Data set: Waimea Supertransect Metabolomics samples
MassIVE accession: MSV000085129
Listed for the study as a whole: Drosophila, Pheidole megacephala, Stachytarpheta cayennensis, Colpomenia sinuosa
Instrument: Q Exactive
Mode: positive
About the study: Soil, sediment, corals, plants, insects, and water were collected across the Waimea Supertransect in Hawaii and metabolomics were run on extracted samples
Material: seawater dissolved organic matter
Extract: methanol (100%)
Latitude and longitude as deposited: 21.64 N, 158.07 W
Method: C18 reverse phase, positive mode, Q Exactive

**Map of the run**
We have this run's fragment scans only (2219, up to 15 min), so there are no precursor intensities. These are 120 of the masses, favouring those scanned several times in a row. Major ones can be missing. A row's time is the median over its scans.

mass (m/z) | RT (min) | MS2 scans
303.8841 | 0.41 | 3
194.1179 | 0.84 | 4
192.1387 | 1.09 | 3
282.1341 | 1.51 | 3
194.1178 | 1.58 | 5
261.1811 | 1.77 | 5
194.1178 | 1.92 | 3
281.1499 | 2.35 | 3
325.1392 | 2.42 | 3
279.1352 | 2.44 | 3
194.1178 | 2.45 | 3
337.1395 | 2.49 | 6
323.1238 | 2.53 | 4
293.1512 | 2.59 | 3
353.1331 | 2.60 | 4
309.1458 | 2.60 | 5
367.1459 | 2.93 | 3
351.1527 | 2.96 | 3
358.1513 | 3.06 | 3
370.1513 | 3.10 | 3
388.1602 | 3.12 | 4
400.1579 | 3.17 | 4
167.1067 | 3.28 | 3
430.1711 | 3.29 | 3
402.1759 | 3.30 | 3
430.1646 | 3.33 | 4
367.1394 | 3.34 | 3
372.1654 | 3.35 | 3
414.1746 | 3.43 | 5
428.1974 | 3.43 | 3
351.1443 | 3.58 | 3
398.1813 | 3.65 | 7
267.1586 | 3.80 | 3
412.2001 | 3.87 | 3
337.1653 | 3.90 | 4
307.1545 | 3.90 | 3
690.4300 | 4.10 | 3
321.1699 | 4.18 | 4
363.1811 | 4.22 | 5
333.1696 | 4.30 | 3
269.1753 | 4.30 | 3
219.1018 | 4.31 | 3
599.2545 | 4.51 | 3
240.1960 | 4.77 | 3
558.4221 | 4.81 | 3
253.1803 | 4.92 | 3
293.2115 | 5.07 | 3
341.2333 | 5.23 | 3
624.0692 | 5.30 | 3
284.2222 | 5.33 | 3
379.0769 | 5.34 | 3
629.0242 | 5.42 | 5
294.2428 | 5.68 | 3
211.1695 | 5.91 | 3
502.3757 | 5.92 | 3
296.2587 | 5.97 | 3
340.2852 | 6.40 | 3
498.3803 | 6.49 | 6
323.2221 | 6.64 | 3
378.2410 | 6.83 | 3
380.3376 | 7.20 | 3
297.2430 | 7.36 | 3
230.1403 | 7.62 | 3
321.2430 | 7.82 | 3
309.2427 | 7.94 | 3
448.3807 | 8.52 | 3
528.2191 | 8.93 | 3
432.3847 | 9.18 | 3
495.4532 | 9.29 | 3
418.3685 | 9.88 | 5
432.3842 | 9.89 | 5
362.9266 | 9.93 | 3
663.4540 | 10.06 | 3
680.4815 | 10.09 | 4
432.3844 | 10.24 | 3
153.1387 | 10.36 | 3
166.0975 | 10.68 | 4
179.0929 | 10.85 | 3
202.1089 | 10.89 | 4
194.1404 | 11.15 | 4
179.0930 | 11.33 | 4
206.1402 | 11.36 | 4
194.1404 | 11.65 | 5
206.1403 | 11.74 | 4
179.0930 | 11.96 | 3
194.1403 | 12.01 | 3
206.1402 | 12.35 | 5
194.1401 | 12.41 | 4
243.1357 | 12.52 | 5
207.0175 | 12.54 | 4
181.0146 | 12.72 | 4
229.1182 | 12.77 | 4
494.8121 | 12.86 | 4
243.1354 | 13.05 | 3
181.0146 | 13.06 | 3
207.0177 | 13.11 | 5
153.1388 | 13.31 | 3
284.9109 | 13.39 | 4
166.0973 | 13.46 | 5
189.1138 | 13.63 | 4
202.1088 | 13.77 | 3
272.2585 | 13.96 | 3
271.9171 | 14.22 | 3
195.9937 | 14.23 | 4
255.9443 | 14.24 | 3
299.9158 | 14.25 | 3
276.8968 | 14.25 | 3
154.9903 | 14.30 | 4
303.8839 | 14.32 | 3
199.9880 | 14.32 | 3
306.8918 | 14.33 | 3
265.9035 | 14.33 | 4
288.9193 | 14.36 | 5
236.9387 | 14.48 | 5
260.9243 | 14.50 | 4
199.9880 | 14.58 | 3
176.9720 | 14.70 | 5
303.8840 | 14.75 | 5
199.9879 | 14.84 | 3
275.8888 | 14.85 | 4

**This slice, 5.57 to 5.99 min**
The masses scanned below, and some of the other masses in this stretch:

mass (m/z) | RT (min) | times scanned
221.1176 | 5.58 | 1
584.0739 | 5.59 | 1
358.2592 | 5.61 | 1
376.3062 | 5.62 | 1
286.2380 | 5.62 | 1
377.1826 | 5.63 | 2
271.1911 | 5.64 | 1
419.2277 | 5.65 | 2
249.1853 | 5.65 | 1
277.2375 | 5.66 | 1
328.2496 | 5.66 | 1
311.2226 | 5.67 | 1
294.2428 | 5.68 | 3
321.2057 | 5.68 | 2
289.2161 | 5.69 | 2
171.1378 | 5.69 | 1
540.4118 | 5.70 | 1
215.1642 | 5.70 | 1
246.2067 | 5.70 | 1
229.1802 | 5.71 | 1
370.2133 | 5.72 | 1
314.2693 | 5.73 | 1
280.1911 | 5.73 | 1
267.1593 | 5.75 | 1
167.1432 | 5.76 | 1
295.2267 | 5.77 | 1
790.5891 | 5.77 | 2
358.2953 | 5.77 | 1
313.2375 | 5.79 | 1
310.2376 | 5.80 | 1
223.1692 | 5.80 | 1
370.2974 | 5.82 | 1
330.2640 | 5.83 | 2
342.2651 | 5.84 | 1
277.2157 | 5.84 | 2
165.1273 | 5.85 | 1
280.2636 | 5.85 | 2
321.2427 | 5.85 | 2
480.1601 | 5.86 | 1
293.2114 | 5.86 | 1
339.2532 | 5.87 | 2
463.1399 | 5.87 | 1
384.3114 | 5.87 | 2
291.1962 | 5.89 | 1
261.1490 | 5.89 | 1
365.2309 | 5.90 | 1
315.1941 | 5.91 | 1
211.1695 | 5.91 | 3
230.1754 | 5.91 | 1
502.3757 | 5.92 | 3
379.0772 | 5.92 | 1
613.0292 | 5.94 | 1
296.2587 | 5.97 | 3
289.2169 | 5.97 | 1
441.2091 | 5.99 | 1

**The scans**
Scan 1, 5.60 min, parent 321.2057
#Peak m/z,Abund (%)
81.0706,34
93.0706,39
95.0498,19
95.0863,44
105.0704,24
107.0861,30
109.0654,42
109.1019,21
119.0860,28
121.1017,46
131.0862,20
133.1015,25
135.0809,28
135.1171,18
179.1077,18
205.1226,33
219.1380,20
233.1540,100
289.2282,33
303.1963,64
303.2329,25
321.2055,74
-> Ion formula C19H29O4+; adduct and structure open.
Annotated peaks:
  m/z 321.2055 C19H29O4+ precursor
  m/z 303.1963 C19H27O3+ (H2O lost)
  m/z 233.1540 C15H21O2+ (C4H8O2 lost)
  m/z 219.1380 C14H19O2+
  m/z 205.1226 C13H17O2+
  m/z 179.1077 C11H15O2+
  m/z 135.1171 C10H15+
  m/z 135.0809 C9H11O+
  m/z 133.1015 C10H13+
  m/z 131.0862 C10H11+
  m/z 121.1017 C9H13+
  m/z 119.0860 C9H11+
  m/z 109.1019 C8H13+
  m/z 109.0654 C7H9O+
  m/z 107.0861 C8H11+
  m/z 105.0704 C8H9+
  m/z 95.0863 C7H11+
  m/z 95.0498 C6H7O+
  m/z 93.0706 C7H9+
  m/z 81.0706 C6H9+

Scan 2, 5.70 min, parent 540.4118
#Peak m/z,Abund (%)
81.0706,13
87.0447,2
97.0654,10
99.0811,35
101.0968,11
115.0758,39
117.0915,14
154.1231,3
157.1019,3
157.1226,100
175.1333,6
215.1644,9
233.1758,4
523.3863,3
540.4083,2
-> C27H58NO9+; most likely C27H54O9 as [M+NH4]+. No structure assigned. Likely class: Organooxygen compounds.
Chance of each structure for C27H54O9 [M+NH4]+:
  C=CCOCC(C)OCC(C)OCC(C)OCC(C)OCC(C)OCC(C)OCC(C)OCC(C)O (in silico) 20%
  other 80%
Annotated peaks:
  m/z 540.4083 C27H58NO9+ precursor
  m/z 233.1758 C12H25O4+
  m/z 215.1644 C12H23O3+
  m/z 175.1333 C9H19O3+
  m/z 157.1226 C9H17O2+
  m/z 117.0915 C6H13O2+
  m/z 115.0758 C6H11O2+
  m/z 101.0968 C6H13O+
  m/z 99.0811 C6H11O+
  m/z 97.0654 C6H9O+
  m/z 81.0706 C6H9+

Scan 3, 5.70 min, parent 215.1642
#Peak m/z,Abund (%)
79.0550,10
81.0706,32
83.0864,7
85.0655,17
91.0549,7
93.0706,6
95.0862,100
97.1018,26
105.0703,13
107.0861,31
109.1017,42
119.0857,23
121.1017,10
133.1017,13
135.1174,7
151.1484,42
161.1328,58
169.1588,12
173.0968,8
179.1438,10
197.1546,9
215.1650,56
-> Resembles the [M+H]+ spectrum of 3-Hydroxydecanoic acid (CCCCCCCC(O)CC(=O)O, m/z 189.1485); the precursor differs by +C2H2. (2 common, 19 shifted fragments) That gives C12H22O3 ([M+H]+). The scaffold is a hypothesis.
Annotated peaks:
  m/z 215.1650 C12H23O3+ precursor
  m/z 179.1438 C12H19O+ (2 H2O lost)
  m/z 161.1328 C12H17+ (3 H2O lost)
  m/z 135.1174 C10H15+
  m/z 133.1017 C10H13+
  m/z 121.1017 C9H13+
  m/z 119.0857 C9H11+
  m/z 109.1017 C8H13+
  m/z 107.0861 C8H11+
  m/z 105.0703 C8H9+
  m/z 97.1018 C7H13+
  m/z 95.0862 C7H11+
  m/z 93.0706 C7H9+
  m/z 91.0549 C7H7+
  m/z 85.0655 C5H9O+
  m/z 83.0864 C6H11+
  m/z 81.0706 C6H9+
  m/z 79.0550 C6H7+

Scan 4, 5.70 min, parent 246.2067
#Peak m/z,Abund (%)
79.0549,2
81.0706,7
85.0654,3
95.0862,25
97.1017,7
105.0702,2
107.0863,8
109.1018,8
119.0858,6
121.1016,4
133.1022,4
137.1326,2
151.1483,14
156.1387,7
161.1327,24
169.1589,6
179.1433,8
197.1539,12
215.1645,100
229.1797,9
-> Ion formula C13H28NO3+; adduct and structure open.
Annotated peaks:
  m/z 215.1645 C12H23O3+ (CH5N lost)
  m/z 197.1539 C12H21O2+
  m/z 179.1433 C12H19O+
  m/z 169.1589 C11H21O+ (C2H7NO2 lost)
  m/z 161.1327 C12H17+
  m/z 156.1387 C9H18NO+ (C4H10O2 lost)
  m/z 151.1483 C11H19+
  m/z 119.0858 C9H11+
  m/z 109.1018 C8H13+
  m/z 107.0863 C8H11+
  m/z 97.1017 C7H13+
  m/z 95.0862 C7H11+
  m/z 81.0706 C6H9+

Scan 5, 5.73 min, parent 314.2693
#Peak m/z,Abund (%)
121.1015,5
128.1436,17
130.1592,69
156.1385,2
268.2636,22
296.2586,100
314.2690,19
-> C18H36NO3+; most likely C18H35NO3 as [M+H]+. No structure assigned.
Chance of each structure for C18H35NO3 [M+H]+:
  CCCCN(CCCC)C(=O)CCCCCCCCC(=O)O (in silico) 16%
  10-(octylamino)-10-oxodecanoic acid, CCCCCCCCNC(=O)CCCCCCCCC(=O)O 11%
  other 73%
Annotated peaks:
  m/z 314.2690 C18H36NO3+ precursor
  m/z 296.2586 C18H34NO2+ (H2O lost)
  m/z 268.2636 C17H34NO+ (CH2O2 lost)
  m/z 130.1592 C8H20N+
  m/z 128.1436 C8H18N+
  m/z 121.1015 C9H13+

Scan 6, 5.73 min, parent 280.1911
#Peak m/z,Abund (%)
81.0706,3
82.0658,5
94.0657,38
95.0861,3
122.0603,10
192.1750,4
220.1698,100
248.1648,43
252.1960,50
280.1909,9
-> C16H26NO3+; most likely C16H25NO3 as [M+H]+. No structure assigned.
Annotated peaks:
  m/z 280.1909 C16H26NO3+ precursor
  m/z 252.1960 C15H26NO2+ (CO lost)
  m/z 248.1648 C15H22NO2+ (CH4O lost)
  m/z 220.1698 C14H22NO+ (C2H4O2 lost)
  m/z 192.1750 C13H22N+ (C3H4O3 lost)
  m/z 122.0603 C7H8NO+
  m/z 94.0657 C6H8N+
  m/z 82.0658 C5H8N+

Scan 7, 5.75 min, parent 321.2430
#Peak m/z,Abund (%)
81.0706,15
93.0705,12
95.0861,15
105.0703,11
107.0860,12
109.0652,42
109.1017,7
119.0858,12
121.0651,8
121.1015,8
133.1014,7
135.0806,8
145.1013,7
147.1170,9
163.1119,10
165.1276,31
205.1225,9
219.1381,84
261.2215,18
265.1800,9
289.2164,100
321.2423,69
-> Ion formula C20H33O3+; adduct and structure open.
Annotated peaks:
  m/z 321.2423 C20H33O3+ precursor
  m/z 289.2164 C19H29O2+ (CH4O lost)
  m/z 265.1800 C16H25O3+ (C4H8 lost)
  m/z 261.2215 C18H29O+ (C2H4O2 lost)
  m/z 219.1381 C14H19O2+
  m/z 205.1225 C13H17O2+
  m/z 165.1276 C11H17O+
  m/z 163.1119 C11H15O+
  m/z 147.1170 C11H15+
  m/z 145.1013 C11H13+
  m/z 135.0806 C9H11O+
  m/z 133.1014 C10H13+
  m/z 121.1015 C9H13+
  m/z 121.0651 C8H9O+
  m/z 119.0858 C9H11+
  m/z 109.1017 C8H13+
  m/z 109.0652 C7H9O+
  m/z 107.0860 C8H11+
  m/z 105.0703 C8H9+
  m/z 95.0861 C7H11+
  m/z 93.0705 C7H9+
  m/z 81.0706 C6H9+

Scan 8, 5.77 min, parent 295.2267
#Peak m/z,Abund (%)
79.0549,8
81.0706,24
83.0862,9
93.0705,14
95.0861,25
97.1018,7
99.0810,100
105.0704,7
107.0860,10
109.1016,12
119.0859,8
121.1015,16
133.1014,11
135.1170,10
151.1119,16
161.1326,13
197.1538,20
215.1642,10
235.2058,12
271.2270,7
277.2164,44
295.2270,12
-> Ion formula C18H31O3+; adduct and structure open.
Annotated peaks:
  m/z 295.2270 C18H31O3+ precursor
  m/z 277.2164 C18H29O2+ (H2O lost)
  m/z 235.2058 C16H27O+ (C2H4O2 lost)
  m/z 215.1642 C12H23O3+ (C6H8 lost)
  m/z 197.1538 C12H21O2+ (C6H10O lost)
  m/z 161.1326 C12H17+
  m/z 151.1119 C10H15O+
  m/z 135.1170 C10H15+
  m/z 133.1014 C10H13+
  m/z 121.1015 C9H13+
  m/z 119.0859 C9H11+
  m/z 109.1016 C8H13+
  m/z 107.0860 C8H11+
  m/z 105.0704 C8H9+
  m/z 99.0810 C6H11O+
  m/z 97.1018 C7H13+
  m/z 95.0861 C7H11+
  m/z 93.0705 C7H9+
  m/z 83.0862 C6H11+
  m/z 81.0706 C6H9+
  m/z 79.0549 C6H7+

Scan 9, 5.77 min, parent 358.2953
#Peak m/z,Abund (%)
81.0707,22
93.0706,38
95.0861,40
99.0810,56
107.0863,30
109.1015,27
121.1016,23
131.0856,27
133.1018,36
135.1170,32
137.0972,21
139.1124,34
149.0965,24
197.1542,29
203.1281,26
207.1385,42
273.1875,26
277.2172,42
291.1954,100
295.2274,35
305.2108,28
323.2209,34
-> Ion formula C20H40NO4+; adduct and structure open. A better scan would help confirm this.
Annotated peaks:
  m/z 295.2274 C18H31O3+
  m/z 277.2172 C18H29O2+
  m/z 203.1281 C10H19O4+
  m/z 197.1542 C12H21O2+
  m/z 149.0965 C10H13O+
  m/z 139.1124 C9H15O+
  m/z 137.0972 C9H13O+
  m/z 135.1170 C10H15+
  m/z 133.1018 C10H13+
  m/z 131.0856 C10H11+
  m/z 121.1016 C9H13+
  m/z 109.1015 C8H13+
  m/z 107.0863 C8H11+
  m/z 99.0810 C6H11O+
  m/z 95.0861 C7H11+
  m/z 93.0706 C7H9+
  m/z 81.0707 C6H9+

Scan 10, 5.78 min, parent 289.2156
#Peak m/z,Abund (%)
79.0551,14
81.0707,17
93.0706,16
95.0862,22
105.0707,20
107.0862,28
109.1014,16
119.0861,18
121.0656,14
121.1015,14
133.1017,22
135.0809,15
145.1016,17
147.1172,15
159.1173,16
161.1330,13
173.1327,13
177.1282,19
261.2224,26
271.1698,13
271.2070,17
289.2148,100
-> Losses from the precursor: H2O to 271.2070, CO to 261.2224. Small ions: 173.1327 C13H17+, 161.1330 C12H17+, 159.1173 C12H15+, 147.1172 C11H15+, 145.1016 C11H13+, 135.0809 C9H11O+, 133.1017 C10H13+, 121.1015 C9H13+, 121.0656 C8H9O+, 119.0861 C9H11+, 109.1014 C8H13+, 107.0862 C8H11+, 105.0707 C8H9+, 95.0862 C7H11+, 93.0706 C7H9+, 81.0707 C6H9+, 79.0551 C6H7+.

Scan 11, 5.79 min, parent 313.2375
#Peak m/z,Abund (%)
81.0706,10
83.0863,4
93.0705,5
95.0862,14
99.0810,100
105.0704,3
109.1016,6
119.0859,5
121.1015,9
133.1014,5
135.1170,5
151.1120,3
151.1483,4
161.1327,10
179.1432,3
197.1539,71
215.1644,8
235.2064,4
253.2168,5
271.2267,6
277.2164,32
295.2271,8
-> Ion formula C18H33O4+; adduct and structure open.
Annotated peaks:
  m/z 295.2271 C18H31O3+ (H2O lost)
  m/z 277.2164 C18H29O2+ (2 H2O lost)
  m/z 253.2168 C16H29O2+ (C2H4O2 lost)
  m/z 235.2064 C16H27O+ (C2H6O3 lost)
  m/z 215.1644 C12H23O3+ (C6H10O lost)
  m/z 197.1539 C12H21O2+
  m/z 161.1327 C12H17+
  m/z 135.1170 C10H15+
  m/z 133.1014 C10H13+
  m/z 121.1015 C9H13+
  m/z 119.0859 C9H11+
  m/z 109.1016 C8H13+
  m/z 99.0810 C6H11O+
  m/z 95.0862 C7H11+
  m/z 93.0705 C7H9+
  m/z 81.0706 C6H9+

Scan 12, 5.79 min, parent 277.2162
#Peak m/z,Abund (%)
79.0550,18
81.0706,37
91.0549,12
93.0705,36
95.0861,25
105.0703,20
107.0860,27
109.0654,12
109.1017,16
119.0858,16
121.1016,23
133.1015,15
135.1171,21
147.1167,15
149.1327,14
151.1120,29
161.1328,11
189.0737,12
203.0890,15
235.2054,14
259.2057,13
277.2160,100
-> Ion formula C18H29O2+; adduct and structure open.
Annotated peaks:
  m/z 277.2160 C18H29O2+ precursor
  m/z 161.1328 C12H17+
  m/z 151.1120 C10H15O+
  m/z 149.1327 C11H17+
  m/z 147.1167 C11H15+
  m/z 135.1171 C10H15+
  m/z 133.1015 C10H13+
  m/z 121.1016 C9H13+
  m/z 119.0858 C9H11+
  m/z 109.1017 C8H13+
  m/z 109.0654 C7H9O+
  m/z 107.0860 C8H11+
  m/z 105.0703 C8H9+
  m/z 95.0861 C7H11+
  m/z 93.0705 C7H9+
  m/z 91.0549 C7H7+
  m/z 81.0706 C6H9+
  m/z 79.0550 C6H7+

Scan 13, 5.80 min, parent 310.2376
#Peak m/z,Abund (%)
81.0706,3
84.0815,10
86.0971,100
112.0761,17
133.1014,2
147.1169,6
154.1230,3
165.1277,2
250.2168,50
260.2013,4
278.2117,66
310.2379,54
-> Ion formula C18H32NO3+; adduct and structure open.
Annotated peaks:
  m/z 310.2379 C18H32NO3+ precursor
  m/z 278.2117 C17H28NO2+ (CH4O lost)
  m/z 260.2013 C17H26NO+
  m/z 250.2168 C16H28NO+ (C2H4O2 lost)
  m/z 147.1169 C11H15+
  m/z 112.0761 C6H10NO+
  m/z 86.0971 C5H12N+
  m/z 84.0815 C5H10N+

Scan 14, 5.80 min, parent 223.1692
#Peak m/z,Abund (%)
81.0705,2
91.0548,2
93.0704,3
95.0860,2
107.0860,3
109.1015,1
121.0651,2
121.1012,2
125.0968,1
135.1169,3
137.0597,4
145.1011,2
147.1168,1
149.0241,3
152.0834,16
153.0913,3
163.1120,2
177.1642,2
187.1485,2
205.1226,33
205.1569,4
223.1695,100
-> C14H23O2+; most likely C14H22O2 as [M+H]+. No structure assigned.

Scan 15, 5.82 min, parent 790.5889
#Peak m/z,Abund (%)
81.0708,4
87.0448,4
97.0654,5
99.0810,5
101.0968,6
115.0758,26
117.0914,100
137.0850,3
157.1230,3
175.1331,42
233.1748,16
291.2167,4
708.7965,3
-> [M+NH4]+ of C39H80O14, probably CC(O)COC(C)COC(C)COC(C)COC(C)COC(C)COC(C)COC(C)COC(C)COC(C)COC(C)COC(C)COC(C)CO. Likely class: Organooxygen compounds.
Chance of each structure for C39H80O14 [M+NH4]+:
  CC(O)COC(C)COC(C)COC(C)COC(C)COC(C)COC(C)COC(C)COC(C)COC(C)COC(C)COC(C)COC(C)CO 76%
  other 24%
Annotated peaks:
  m/z 291.2167 C15H31O5+
  m/z 233.1748 C12H25O4+
  m/z 175.1331 C9H19O3+
  m/z 117.0914 C6H13O2+
  m/z 115.0758 C6H11O2+
  m/z 101.0968 C6H13O+
  m/z 99.0810 C6H11O+
  m/z 97.0654 C6H9O+

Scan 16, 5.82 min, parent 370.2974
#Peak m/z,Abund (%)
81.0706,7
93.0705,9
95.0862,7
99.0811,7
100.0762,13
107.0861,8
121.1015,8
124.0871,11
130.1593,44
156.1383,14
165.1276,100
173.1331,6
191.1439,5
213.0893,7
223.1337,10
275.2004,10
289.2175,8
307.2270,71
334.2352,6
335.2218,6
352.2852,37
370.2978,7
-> Small ions: 130.1593 C8H20N+, 124.0871 C6H10N3+, 121.1015 C9H13+, 107.0861 C8H11+, 100.0762 C5H10NO+, 99.0811 C6H11O+, 95.0862 C7H11+, 93.0705 C7H9+, 81.0706 C6H9+.

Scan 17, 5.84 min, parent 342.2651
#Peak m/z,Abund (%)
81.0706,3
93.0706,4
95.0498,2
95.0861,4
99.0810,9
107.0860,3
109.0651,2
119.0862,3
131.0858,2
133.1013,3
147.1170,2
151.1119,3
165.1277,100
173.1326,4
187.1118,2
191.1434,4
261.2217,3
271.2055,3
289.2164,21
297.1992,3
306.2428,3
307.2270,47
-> C19H36NO4+; most likely C19H32O4 as [M+NH4]+. No structure assigned.
Annotated peaks:
  m/z 307.2270 C19H31O3+ (H2O + NH3 lost)
  m/z 289.2164 C19H29O2+ (2 H2O + NH3 lost)
  m/z 173.1326 C13H17+
  m/z 165.1277 C11H17O+
  m/z 99.0810 C6H11O+
  m/z 93.0706 C7H9+

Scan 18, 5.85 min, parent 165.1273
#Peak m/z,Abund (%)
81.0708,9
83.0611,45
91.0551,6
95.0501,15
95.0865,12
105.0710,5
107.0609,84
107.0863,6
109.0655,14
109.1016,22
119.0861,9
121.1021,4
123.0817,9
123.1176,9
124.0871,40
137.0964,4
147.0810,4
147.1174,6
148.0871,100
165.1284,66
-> Ion formula C11H17O+; adduct and structure open.

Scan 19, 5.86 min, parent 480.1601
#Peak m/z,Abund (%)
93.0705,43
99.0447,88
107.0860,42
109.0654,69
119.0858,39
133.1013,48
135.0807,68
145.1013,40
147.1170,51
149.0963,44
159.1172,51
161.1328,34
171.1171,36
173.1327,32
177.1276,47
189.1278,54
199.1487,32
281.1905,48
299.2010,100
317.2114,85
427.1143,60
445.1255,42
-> Losses from the precursor: H2O + NH3 to 445.1255. Small ions: 173.1327 C13H17+, 171.1171 C13H15+, 161.1328 C12H17+, 159.1172 C12H15+, 147.1170 C11H15+, 145.1013 C11H13+, 135.0807 C9H11O+, 133.1013 C10H13+, 119.0858 C9H11+, 109.0654 C7H9O+, 107.0860 C8H11+, 99.0447 C5H7O2+, 93.0705 C7H9+.

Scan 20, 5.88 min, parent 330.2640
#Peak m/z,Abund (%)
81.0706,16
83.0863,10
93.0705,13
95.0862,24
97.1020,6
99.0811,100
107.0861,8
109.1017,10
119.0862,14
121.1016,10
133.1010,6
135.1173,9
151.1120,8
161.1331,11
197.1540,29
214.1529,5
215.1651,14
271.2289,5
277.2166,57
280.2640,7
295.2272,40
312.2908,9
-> C18H36NO4+; most likely C18H32O4 as [M+NH4]+. No structure assigned.
Annotated peaks:
  m/z 295.2272 C18H31O3+ (H2O + NH3 lost)
  m/z 277.2166 C18H29O2+ (2 H2O + NH3 lost)
  m/z 271.2289 C16H31O3+ (C2H5NO lost)
  m/z 215.1651 C12H23O3+
  m/z 197.1540 C12H21O2+
  m/z 161.1331 C12H17+
  m/z 151.1120 C10H15O+
  m/z 135.1173 C10H15+
  m/z 133.1010 C10H13+
  m/z 121.1016 C9H13+
  m/z 119.0862 C9H11+
  m/z 109.1017 C8H13+
  m/z 107.0861 C8H11+
  m/z 99.0811 C6H11O+
  m/z 97.1020 C7H13+
  m/z 95.0862 C7H11+
  m/z 93.0705 C7H9+
  m/z 83.0863 C6H11+
  m/z 81.0706 C6H9+

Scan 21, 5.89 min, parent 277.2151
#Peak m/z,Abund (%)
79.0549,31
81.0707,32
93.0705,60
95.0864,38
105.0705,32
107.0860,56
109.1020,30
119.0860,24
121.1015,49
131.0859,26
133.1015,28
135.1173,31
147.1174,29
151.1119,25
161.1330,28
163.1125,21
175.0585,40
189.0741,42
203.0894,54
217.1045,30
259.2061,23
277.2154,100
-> Losses from the precursor: H2O to 259.2061. Small ions: 163.1125 C11H15O+, 161.1330 C12H17+, 147.1174 C11H15+, 135.1173 C10H15+, 133.1015 C10H13+, 131.0859 C10H11+, 121.1015 C9H13+, 119.0860 C9H11+, 109.1020 C8H13+, 107.0860 C8H11+, 105.0705 C8H9+, 95.0864 C7H11+, 93.0705 C7H9+, 81.0707 C6H9+, 79.0549 C6H7+.

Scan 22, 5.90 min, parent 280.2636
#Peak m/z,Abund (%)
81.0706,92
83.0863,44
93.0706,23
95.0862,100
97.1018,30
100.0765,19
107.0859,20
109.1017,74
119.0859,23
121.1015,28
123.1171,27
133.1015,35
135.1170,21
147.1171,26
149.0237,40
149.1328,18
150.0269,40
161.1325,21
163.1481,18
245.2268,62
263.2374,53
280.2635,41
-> Ion formula C18H34NO+; adduct and structure open.
Annotated peaks:
  m/z 280.2635 C18H34NO+ precursor
  m/z 263.2374 C18H31O+ (NH3 lost)
  m/z 245.2268 C18H29+ (H2O + NH3 lost)
  m/z 163.1481 C12H19+
  m/z 149.1328 C11H17+
  m/z 147.1171 C11H15+
  m/z 135.1170 C10H15+
  m/z 133.1015 C10H13+
  m/z 123.1171 C9H15+
  m/z 121.1015 C9H13+
  m/z 119.0859 C9H11+
  m/z 109.1017 C8H13+
  m/z 107.0859 C8H11+
  m/z 100.0765 C5H10NO+
  m/z 97.1018 C7H13+
  m/z 95.0862 C7H11+
  m/z 93.0706 C7H9+
  m/z 83.0863 C6H11+
  m/z 81.0706 C6H9+

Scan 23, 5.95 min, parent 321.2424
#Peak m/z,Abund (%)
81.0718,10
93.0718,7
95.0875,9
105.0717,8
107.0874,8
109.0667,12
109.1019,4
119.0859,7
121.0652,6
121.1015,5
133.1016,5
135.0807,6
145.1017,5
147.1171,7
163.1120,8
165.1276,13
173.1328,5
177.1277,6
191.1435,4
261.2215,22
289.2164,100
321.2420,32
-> Ion formula C20H33O3+; adduct and structure open.
Annotated peaks:
  m/z 321.2420 C20H33O3+ precursor
  m/z 289.2164 C19H29O2+ (CH4O lost)
  m/z 261.2215 C18H29O+ (C2H4O2 lost)
  m/z 191.1435 C13H19O+
  m/z 177.1277 C12H17O+
  m/z 173.1328 C13H17+
  m/z 165.1276 C11H17O+
  m/z 163.1120 C11H15O+
  m/z 147.1171 C11H15+
  m/z 145.1017 C11H13+
  m/z 135.0807 C9H11O+
  m/z 133.1016 C10H13+
  m/z 121.1015 C9H13+
  m/z 121.0652 C8H9O+
  m/z 119.0859 C9H11+
  m/z 109.1019 C8H13+

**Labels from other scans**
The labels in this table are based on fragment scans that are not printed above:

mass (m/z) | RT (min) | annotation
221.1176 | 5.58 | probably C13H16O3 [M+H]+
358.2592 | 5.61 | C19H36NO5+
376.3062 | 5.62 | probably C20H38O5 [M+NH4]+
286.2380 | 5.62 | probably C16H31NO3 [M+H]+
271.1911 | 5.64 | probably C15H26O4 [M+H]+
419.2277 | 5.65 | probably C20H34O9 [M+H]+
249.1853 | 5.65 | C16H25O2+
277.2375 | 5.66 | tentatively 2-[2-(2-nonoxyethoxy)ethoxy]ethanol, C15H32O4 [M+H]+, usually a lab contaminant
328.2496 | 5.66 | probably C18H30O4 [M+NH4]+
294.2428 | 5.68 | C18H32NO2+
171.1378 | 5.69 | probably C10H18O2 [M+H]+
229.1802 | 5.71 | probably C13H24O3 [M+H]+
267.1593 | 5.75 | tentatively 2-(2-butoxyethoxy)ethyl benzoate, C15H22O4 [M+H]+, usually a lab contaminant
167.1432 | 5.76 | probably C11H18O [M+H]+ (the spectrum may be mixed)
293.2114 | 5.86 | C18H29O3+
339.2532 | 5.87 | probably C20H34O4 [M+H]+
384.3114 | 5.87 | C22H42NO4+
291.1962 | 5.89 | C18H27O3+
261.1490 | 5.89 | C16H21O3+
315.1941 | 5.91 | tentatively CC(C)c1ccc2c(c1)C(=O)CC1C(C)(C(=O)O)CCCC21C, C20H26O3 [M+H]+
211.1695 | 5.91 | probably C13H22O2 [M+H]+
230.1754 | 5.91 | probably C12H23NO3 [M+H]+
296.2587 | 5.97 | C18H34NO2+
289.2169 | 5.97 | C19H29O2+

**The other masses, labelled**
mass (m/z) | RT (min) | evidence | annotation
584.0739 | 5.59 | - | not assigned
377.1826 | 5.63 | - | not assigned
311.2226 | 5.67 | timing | probably [M+H]+ of the molecule that gives 328.2496 (C18H30O4)
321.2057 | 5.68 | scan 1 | C19H29O4+
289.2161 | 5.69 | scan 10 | not assigned
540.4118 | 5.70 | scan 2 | probably C27H54O9 [M+NH4]+
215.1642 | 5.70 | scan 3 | probably C12H22O3 [M+H]+
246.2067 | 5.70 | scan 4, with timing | probably [M+NH4]+ of the molecule that gives 229.1802 (C13H24O3)
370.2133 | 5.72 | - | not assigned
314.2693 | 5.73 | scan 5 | probably C18H35NO3 [M+H]+
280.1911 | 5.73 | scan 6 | probably C16H25NO3 [M+H]+
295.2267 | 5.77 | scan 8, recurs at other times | C18H31O3+ (perhaps background, or a peak's tail)
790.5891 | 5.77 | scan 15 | likely CC(O)COC(C)COC(C)COC(C)COC(C)COC(C)COC(C)COC(C)COC(C)COC(C)COC(C)COC(C)COC(C)CO, C39H80O14 [M+NH4]+, usually a lab contaminant
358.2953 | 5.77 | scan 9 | probably C20H40NO4+
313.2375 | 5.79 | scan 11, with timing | probably [M+H]+ of the molecule that gives 330.2640 (C18H32O4)
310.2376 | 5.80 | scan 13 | C18H32NO3+
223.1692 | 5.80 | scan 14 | probably C14H22O2 [M+H]+
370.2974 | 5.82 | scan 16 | not assigned
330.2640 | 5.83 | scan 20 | probably C18H32O4 [M+NH4]+
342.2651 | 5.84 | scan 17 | probably C19H32O4 [M+NH4]+
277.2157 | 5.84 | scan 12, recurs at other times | C18H29O2+ (perhaps background, or a peak's tail)
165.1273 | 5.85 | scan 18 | probably C11H17O+
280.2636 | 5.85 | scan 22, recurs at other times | C18H34NO+ (perhaps background, or a peak's tail)
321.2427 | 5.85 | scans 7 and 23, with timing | probably [M+H-H2O]+ of the molecule that gives 339.2532 (C20H34O4)
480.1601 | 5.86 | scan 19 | not assigned
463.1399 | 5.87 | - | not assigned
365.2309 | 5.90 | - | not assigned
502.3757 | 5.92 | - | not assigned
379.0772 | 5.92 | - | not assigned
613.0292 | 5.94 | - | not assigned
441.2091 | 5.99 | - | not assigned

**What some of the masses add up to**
- At 5.66 min, 2 masses probably come from one molecule, C18H30O4: 328.2496 [M+NH4]+ and 311.2226 [M+H]+.
- At 5.71 min, 2 masses probably come from one molecule, C13H24O3: 229.1802 [M+H]+ and 246.2067 [M+NH4]+.
- At 5.83 min, 2 masses probably come from one molecule, C18H32O4: 330.2640 [M+NH4]+ and 313.2375 [M+H]+.
- At 5.87 min, 2 masses probably come from one molecule, C20H34O4: 339.2532 [M+H]+ and 321.2427 [M+H-H2O]+.